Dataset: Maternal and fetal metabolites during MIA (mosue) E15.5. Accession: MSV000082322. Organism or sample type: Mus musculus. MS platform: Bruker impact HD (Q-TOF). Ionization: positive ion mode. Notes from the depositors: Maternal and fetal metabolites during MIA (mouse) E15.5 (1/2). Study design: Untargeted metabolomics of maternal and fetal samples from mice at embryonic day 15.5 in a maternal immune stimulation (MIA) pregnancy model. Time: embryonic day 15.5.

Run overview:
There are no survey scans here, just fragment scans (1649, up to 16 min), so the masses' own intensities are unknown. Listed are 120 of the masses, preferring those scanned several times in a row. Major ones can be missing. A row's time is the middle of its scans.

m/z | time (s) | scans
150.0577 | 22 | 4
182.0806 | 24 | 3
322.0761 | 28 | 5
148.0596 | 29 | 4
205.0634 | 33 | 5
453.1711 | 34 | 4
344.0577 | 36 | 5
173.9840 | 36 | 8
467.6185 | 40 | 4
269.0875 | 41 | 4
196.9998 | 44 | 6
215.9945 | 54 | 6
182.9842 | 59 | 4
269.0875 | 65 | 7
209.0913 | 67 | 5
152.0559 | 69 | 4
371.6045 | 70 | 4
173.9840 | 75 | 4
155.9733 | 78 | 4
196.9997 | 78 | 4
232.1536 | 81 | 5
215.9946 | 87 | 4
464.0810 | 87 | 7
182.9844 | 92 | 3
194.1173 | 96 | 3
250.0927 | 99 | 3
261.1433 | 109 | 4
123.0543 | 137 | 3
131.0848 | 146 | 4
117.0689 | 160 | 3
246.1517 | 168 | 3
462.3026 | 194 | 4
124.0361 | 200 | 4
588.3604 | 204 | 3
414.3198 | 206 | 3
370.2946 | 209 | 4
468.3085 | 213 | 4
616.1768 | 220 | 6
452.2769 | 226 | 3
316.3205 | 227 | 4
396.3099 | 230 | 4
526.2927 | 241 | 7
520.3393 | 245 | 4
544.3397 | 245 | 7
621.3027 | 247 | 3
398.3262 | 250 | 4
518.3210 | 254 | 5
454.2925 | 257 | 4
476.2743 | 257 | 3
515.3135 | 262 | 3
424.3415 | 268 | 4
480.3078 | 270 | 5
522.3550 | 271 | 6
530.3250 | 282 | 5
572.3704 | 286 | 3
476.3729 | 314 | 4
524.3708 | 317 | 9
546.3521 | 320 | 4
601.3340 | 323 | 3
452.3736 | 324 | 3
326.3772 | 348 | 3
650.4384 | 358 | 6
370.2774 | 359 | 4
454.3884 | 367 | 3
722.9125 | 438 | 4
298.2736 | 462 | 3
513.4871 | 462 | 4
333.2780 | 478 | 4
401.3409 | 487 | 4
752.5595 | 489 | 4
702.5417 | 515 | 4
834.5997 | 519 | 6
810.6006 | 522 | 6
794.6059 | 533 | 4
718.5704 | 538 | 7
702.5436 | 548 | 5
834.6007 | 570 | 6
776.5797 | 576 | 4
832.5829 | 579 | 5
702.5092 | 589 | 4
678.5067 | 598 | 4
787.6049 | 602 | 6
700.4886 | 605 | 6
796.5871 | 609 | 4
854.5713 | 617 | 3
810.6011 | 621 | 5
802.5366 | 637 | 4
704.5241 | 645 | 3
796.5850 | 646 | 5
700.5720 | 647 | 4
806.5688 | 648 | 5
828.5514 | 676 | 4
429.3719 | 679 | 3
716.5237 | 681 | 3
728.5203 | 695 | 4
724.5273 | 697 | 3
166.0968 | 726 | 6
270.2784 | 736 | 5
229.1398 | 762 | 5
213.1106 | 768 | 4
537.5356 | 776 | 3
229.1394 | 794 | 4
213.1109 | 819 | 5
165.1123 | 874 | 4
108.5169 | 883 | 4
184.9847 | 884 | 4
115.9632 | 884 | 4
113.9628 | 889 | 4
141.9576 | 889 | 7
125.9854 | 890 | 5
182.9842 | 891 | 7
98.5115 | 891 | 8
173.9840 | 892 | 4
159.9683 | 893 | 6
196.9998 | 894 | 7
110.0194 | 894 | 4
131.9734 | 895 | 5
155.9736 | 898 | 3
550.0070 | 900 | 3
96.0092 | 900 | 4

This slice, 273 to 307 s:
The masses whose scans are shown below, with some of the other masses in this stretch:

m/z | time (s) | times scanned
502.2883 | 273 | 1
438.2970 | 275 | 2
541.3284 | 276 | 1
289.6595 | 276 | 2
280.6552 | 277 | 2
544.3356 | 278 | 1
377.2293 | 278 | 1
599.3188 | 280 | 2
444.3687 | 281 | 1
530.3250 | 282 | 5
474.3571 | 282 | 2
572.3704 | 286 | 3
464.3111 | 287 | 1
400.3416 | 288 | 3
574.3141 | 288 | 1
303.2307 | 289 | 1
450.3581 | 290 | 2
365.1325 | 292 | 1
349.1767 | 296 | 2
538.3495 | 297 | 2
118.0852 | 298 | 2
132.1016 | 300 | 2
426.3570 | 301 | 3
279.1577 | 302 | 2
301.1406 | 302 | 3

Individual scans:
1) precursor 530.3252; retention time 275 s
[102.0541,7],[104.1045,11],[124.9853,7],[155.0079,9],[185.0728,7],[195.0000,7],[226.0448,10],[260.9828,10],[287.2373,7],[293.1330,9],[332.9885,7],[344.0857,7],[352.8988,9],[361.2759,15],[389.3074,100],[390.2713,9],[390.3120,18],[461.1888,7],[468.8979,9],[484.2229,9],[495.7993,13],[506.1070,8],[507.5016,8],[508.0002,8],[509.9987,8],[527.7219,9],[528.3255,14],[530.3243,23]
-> Composition C27H49NO7P+; not identified further. This scan alone may not settle the call.

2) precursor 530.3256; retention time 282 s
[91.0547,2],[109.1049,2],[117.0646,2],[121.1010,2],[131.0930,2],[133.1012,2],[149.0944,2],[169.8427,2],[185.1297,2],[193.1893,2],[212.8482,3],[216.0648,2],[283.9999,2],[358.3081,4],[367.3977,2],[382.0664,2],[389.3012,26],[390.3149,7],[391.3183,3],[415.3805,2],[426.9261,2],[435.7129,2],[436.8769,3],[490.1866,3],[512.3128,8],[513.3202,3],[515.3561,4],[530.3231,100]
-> LPE 22:4, C27H48NO7P, [M+H]+; lysophosphatidylethanolamine by its class-specific fragments.
Assigned peaks: m/z 513.3202 C27H48NO6P+• | m/z 512.3128 C27H47NO6P+ (H2O lost) | m/z 389.3012 C25H41O3+ | m/z 358.3081 C24H40NO+ | m/z 216.0648 C12H10NO3+ | m/z 149.0944 C10H13O+ | m/z 133.1012 C10H13+ | m/z 121.1010 C9H13+ | m/z 91.0547 C7H7+

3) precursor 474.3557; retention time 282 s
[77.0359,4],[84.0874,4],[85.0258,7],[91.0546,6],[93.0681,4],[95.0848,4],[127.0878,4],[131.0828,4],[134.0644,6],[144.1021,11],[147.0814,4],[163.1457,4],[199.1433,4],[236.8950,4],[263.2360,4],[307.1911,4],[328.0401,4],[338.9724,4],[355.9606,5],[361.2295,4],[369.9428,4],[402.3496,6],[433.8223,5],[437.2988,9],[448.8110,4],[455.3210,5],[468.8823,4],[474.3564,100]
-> Best ion formula, uncertain: C29H48NO4+.

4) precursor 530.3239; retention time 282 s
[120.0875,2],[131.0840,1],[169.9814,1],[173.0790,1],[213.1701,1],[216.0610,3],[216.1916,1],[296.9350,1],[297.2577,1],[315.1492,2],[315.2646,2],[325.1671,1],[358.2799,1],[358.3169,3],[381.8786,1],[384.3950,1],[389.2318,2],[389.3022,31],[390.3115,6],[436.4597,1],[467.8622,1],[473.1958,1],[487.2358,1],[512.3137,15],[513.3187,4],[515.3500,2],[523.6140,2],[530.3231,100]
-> Level 3: LPE 22:4 | C27H48NO7P | [M+H]+.
Assigned peaks: m/z 530.3231 C27H49NO7P+ precursor | m/z 512.3137 C27H47NO6P+ (H2O lost) | m/z 390.3115 C21H45NO3P+ | m/z 389.3022 C25H41O3+ | m/z 315.2646 C22H35O+ | m/z 216.0610 C5H15NO6P+

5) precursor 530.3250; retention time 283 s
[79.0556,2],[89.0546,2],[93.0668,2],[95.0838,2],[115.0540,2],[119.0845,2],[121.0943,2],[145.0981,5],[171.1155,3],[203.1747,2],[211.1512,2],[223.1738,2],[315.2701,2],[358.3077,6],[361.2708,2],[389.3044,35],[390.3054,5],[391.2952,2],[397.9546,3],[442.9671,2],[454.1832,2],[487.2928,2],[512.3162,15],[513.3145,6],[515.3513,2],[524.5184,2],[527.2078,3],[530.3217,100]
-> Fragments are those of a lysophosphatidylethanolamine. Mass fits LPE 22:4, C27H48NO7P, as [M+H]+. The chain is known only by its carbons and double bonds.
Assigned peaks: m/z 530.3217 C27H49NO7P+ precursor | m/z 391.2952 C21H44O4P+ | m/z 389.3044 C25H41O3+ | m/z 361.2708 C23H37O3+ | m/z 358.3077 C24H40NO+ | m/z 171.1155 C13H15+ | m/z 119.0845 C9H11+ | m/z 115.0540 C9H7+

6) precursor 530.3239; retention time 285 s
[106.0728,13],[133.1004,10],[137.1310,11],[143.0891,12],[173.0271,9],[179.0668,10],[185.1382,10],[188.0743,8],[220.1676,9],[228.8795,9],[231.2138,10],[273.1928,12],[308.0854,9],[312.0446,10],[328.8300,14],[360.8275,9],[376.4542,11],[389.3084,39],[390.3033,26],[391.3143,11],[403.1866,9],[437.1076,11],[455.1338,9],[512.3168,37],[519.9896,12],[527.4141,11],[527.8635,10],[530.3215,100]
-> Composition C27H49NO7P+; not identified further. This scan alone may not settle the call.

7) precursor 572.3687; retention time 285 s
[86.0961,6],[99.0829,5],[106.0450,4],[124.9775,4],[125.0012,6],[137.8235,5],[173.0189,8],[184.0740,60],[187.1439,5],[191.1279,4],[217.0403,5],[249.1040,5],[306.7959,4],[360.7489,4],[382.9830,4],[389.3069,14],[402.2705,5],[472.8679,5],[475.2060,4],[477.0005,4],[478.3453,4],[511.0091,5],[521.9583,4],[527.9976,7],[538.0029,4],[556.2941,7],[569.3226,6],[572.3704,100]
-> Lipid: LPC 22:4 (C30H54NO7P, [M+H]+). Double-bond position and branching are not determined.
Assigned peaks: m/z 572.3704 C30H55NO7P+ precursor | m/z 389.3069 C28H39N+• | m/z 191.1279 C9H19O4+ | m/z 86.0961 C5H12N+

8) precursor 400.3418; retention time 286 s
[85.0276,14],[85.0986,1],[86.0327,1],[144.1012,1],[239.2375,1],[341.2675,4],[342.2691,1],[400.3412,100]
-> Level 3: CAR 16:0 | C23H45NO4 | [M+H]+. The spectrum gives chain length, not branching or attachment site.
Assigned peaks: m/z 400.3412 C23H46NO4+ precursor | m/z 341.2675 C20H37O4+ (C3H9N lost) | m/z 144.1012 C7H14NO2+ | m/z 85.0276 C4H5O2+

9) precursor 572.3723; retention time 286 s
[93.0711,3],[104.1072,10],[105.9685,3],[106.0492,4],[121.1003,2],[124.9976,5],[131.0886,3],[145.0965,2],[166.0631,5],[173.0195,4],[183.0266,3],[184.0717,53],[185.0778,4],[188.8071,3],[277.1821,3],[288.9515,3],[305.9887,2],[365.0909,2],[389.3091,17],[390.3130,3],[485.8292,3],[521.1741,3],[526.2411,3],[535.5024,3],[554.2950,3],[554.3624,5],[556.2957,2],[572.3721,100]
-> lysophosphatidylcholine; LPC 22:4; C30H54NO7P; [M+H]+.
Assigned peaks: m/z 572.3721 C30H55NO7P+ precursor | m/z 184.0717 C5H15NO4P+ | m/z 173.0195 C3H10O6P+ | m/z 121.1003 C9H13+ | m/z 106.0492 C3H8NO3+ | m/z 105.9685 CHNO3P+ | m/z 104.1072 C5H14NO+

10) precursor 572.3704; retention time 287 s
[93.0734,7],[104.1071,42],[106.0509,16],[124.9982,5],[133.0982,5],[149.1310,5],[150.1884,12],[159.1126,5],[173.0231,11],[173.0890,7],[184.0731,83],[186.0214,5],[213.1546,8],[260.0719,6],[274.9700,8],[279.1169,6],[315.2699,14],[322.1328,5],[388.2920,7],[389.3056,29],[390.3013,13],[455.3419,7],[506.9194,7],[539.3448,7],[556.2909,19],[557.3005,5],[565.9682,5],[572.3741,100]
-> Lipid: LPC 22:4 (C30H54NO7P, [M+H]+).
Assigned peaks: m/z 572.3741 C30H55NO7P+ precursor | m/z 184.0731 C5H15NO4P+ | m/z 149.1310 C11H17+ | m/z 124.9982 C2H6O4P+ | m/z 104.1071 C5H14NO+

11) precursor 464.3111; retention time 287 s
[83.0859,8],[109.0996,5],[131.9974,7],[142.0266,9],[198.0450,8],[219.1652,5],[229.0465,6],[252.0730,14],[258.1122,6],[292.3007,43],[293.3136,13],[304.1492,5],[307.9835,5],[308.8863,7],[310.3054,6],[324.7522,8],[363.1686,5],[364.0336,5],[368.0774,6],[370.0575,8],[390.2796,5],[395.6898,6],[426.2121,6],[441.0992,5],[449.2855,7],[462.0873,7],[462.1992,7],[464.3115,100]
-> Best ion formula, uncertain: C23H47NO6P+. This scan alone may not settle the call.

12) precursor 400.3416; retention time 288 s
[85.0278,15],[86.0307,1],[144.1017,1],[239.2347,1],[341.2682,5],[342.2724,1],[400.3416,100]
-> Lipid: CAR 16:0 (C23H45NO4, [M+H]+). The spectrum gives chain length, not branching or attachment site.
Assigned peaks: m/z 400.3416 C23H46NO4+ precursor | m/z 341.2682 C20H37O4+ (C3H9N lost) | m/z 239.2347 C16H31O+ | m/z 144.1017 C7H14NO2+ | m/z 85.0278 C4H5O2+

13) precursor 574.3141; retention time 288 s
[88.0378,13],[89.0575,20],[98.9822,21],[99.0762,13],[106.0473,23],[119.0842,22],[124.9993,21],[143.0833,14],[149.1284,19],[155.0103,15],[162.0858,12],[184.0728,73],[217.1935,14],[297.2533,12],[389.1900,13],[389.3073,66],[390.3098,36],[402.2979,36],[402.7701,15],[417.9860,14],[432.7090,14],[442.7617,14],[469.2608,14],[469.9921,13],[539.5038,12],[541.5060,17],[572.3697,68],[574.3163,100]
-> Low-mass fragments fit 119.0842 C9H11+, 88.0378 C3H6NO2+. Formula: undetermined. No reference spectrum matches.

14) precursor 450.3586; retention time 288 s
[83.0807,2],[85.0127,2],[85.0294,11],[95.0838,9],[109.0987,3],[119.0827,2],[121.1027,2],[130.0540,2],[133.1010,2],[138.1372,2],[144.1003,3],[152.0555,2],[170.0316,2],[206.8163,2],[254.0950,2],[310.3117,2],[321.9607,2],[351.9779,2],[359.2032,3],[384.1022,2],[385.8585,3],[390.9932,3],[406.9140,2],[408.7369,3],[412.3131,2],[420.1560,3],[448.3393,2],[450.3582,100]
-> acylcarnitine; CAR 20:3; C27H47NO4; [M+H]+. Double-bond position and branching are not determined.
Assigned peaks: m/z 450.3582 C27H48NO4+ precursor | m/z 144.1003 C7H14NO2+ | m/z 133.1010 C10H13+

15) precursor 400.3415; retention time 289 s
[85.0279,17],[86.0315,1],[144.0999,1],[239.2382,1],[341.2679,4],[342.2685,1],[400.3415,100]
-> Fragments are those of a acylcarnitine. Mass fits CAR 16:0, C23H45NO4, as [M+H]+.
Assigned peaks: m/z 400.3415 C23H46NO4+ precursor | m/z 341.2679 C20H37O4+ (C3H9N lost) | m/z 85.0279 C4H5O2+

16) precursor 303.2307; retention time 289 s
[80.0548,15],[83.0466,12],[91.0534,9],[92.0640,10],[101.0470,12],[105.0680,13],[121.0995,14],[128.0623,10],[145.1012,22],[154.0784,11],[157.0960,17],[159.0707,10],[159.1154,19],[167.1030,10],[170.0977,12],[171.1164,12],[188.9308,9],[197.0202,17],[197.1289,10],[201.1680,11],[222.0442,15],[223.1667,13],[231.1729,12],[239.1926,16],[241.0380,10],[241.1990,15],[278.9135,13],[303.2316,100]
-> Composition C20H31O2+; not identified further.

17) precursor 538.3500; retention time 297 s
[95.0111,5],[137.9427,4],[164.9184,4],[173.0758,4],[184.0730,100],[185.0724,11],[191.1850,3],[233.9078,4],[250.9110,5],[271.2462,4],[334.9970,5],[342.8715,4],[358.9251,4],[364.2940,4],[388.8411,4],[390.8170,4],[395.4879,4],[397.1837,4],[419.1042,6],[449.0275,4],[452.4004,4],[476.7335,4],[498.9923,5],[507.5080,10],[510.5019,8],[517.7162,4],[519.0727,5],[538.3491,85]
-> C26H53NO8P+; most likely C26H52NO8P as [M+H]+. No structure assigned. Confidence 0.85.
Assigned peaks: m/z 538.3491 C26H53NO8P+ precursor | m/z 184.0730 C5H15NO4P+

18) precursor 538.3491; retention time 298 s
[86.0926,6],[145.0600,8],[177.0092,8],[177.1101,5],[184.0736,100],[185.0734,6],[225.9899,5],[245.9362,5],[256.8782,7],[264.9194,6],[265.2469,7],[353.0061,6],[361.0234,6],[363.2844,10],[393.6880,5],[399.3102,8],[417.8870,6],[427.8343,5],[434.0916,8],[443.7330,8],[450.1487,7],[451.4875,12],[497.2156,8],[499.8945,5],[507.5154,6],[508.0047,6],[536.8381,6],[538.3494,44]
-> C26H53NO8P+; most likely C26H52NO8P as [M+H]+. No structure assigned. Confidence 0.80.
Assigned peaks: m/z 538.3494 C26H53NO8P+ precursor | m/z 399.3102 C23H43O5+ | m/z 177.1101 C8H17O4+

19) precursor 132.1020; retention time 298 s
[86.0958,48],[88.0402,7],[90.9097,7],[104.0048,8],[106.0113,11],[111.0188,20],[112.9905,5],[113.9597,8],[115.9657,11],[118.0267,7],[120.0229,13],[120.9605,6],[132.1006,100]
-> C6H14NO2+; most likely C6H13NO2 as [M+H]+. No structure assigned.

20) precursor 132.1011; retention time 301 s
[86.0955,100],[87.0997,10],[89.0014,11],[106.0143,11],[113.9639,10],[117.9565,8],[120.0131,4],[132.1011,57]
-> C6H14NO2+; most likely C6H13NO2 as [M+H]+. No structure assigned. Confidence 0.93. Likely class: Carboxylic acids and derivatives. This scan alone may not settle the call.
Assigned peaks: m/z 132.1011 C6H14NO2+ precursor | m/z 86.0955 C5H12N+ (CH2O2 lost)
Ranked candidates for C6H13NO2 [M+H]+: Leucine, CC(C)CC(N)C(=O)O: 0.39 | Isoleucine, CCC(C)C(N)C(=O)O: 0.11 | none of these: 0.50

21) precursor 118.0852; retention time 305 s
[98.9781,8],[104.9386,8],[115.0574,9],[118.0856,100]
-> Best ion formula, uncertain: C5H12NO2+. This scan alone may not settle the call.

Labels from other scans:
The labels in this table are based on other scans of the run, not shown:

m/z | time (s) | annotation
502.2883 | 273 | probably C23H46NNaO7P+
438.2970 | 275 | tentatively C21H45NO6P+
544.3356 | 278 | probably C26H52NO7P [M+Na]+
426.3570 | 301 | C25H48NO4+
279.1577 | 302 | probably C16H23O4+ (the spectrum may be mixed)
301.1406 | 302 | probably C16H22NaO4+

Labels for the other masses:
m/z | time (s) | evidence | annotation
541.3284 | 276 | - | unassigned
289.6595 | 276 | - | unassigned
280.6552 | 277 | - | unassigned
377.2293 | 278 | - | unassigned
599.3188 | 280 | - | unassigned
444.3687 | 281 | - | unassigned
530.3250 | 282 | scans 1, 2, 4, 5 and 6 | LPE 22:4, C27H48NO7P [M+H]+
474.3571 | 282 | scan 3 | tentatively C29H48NO4+
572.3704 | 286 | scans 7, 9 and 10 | LPC 22:4, C30H54NO7P [M+H]+
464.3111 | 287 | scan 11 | tentatively C23H47NO6P+
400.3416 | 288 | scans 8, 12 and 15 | CAR 16:0, C23H45NO4 [M+H]+
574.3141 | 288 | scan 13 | unassigned
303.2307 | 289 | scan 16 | probably C20H31O2+
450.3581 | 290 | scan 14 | CAR 20:3, C27H47NO4 [M+H]+
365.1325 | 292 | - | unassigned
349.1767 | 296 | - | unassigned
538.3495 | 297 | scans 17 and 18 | probably C26H52NO8P [M+H]+
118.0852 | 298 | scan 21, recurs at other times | tentatively C5H12NO2+ (perhaps background, or a peak's tail)
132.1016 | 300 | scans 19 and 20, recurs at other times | probably C6H13NO2 [M+H]+ (perhaps background, or a peak's tail)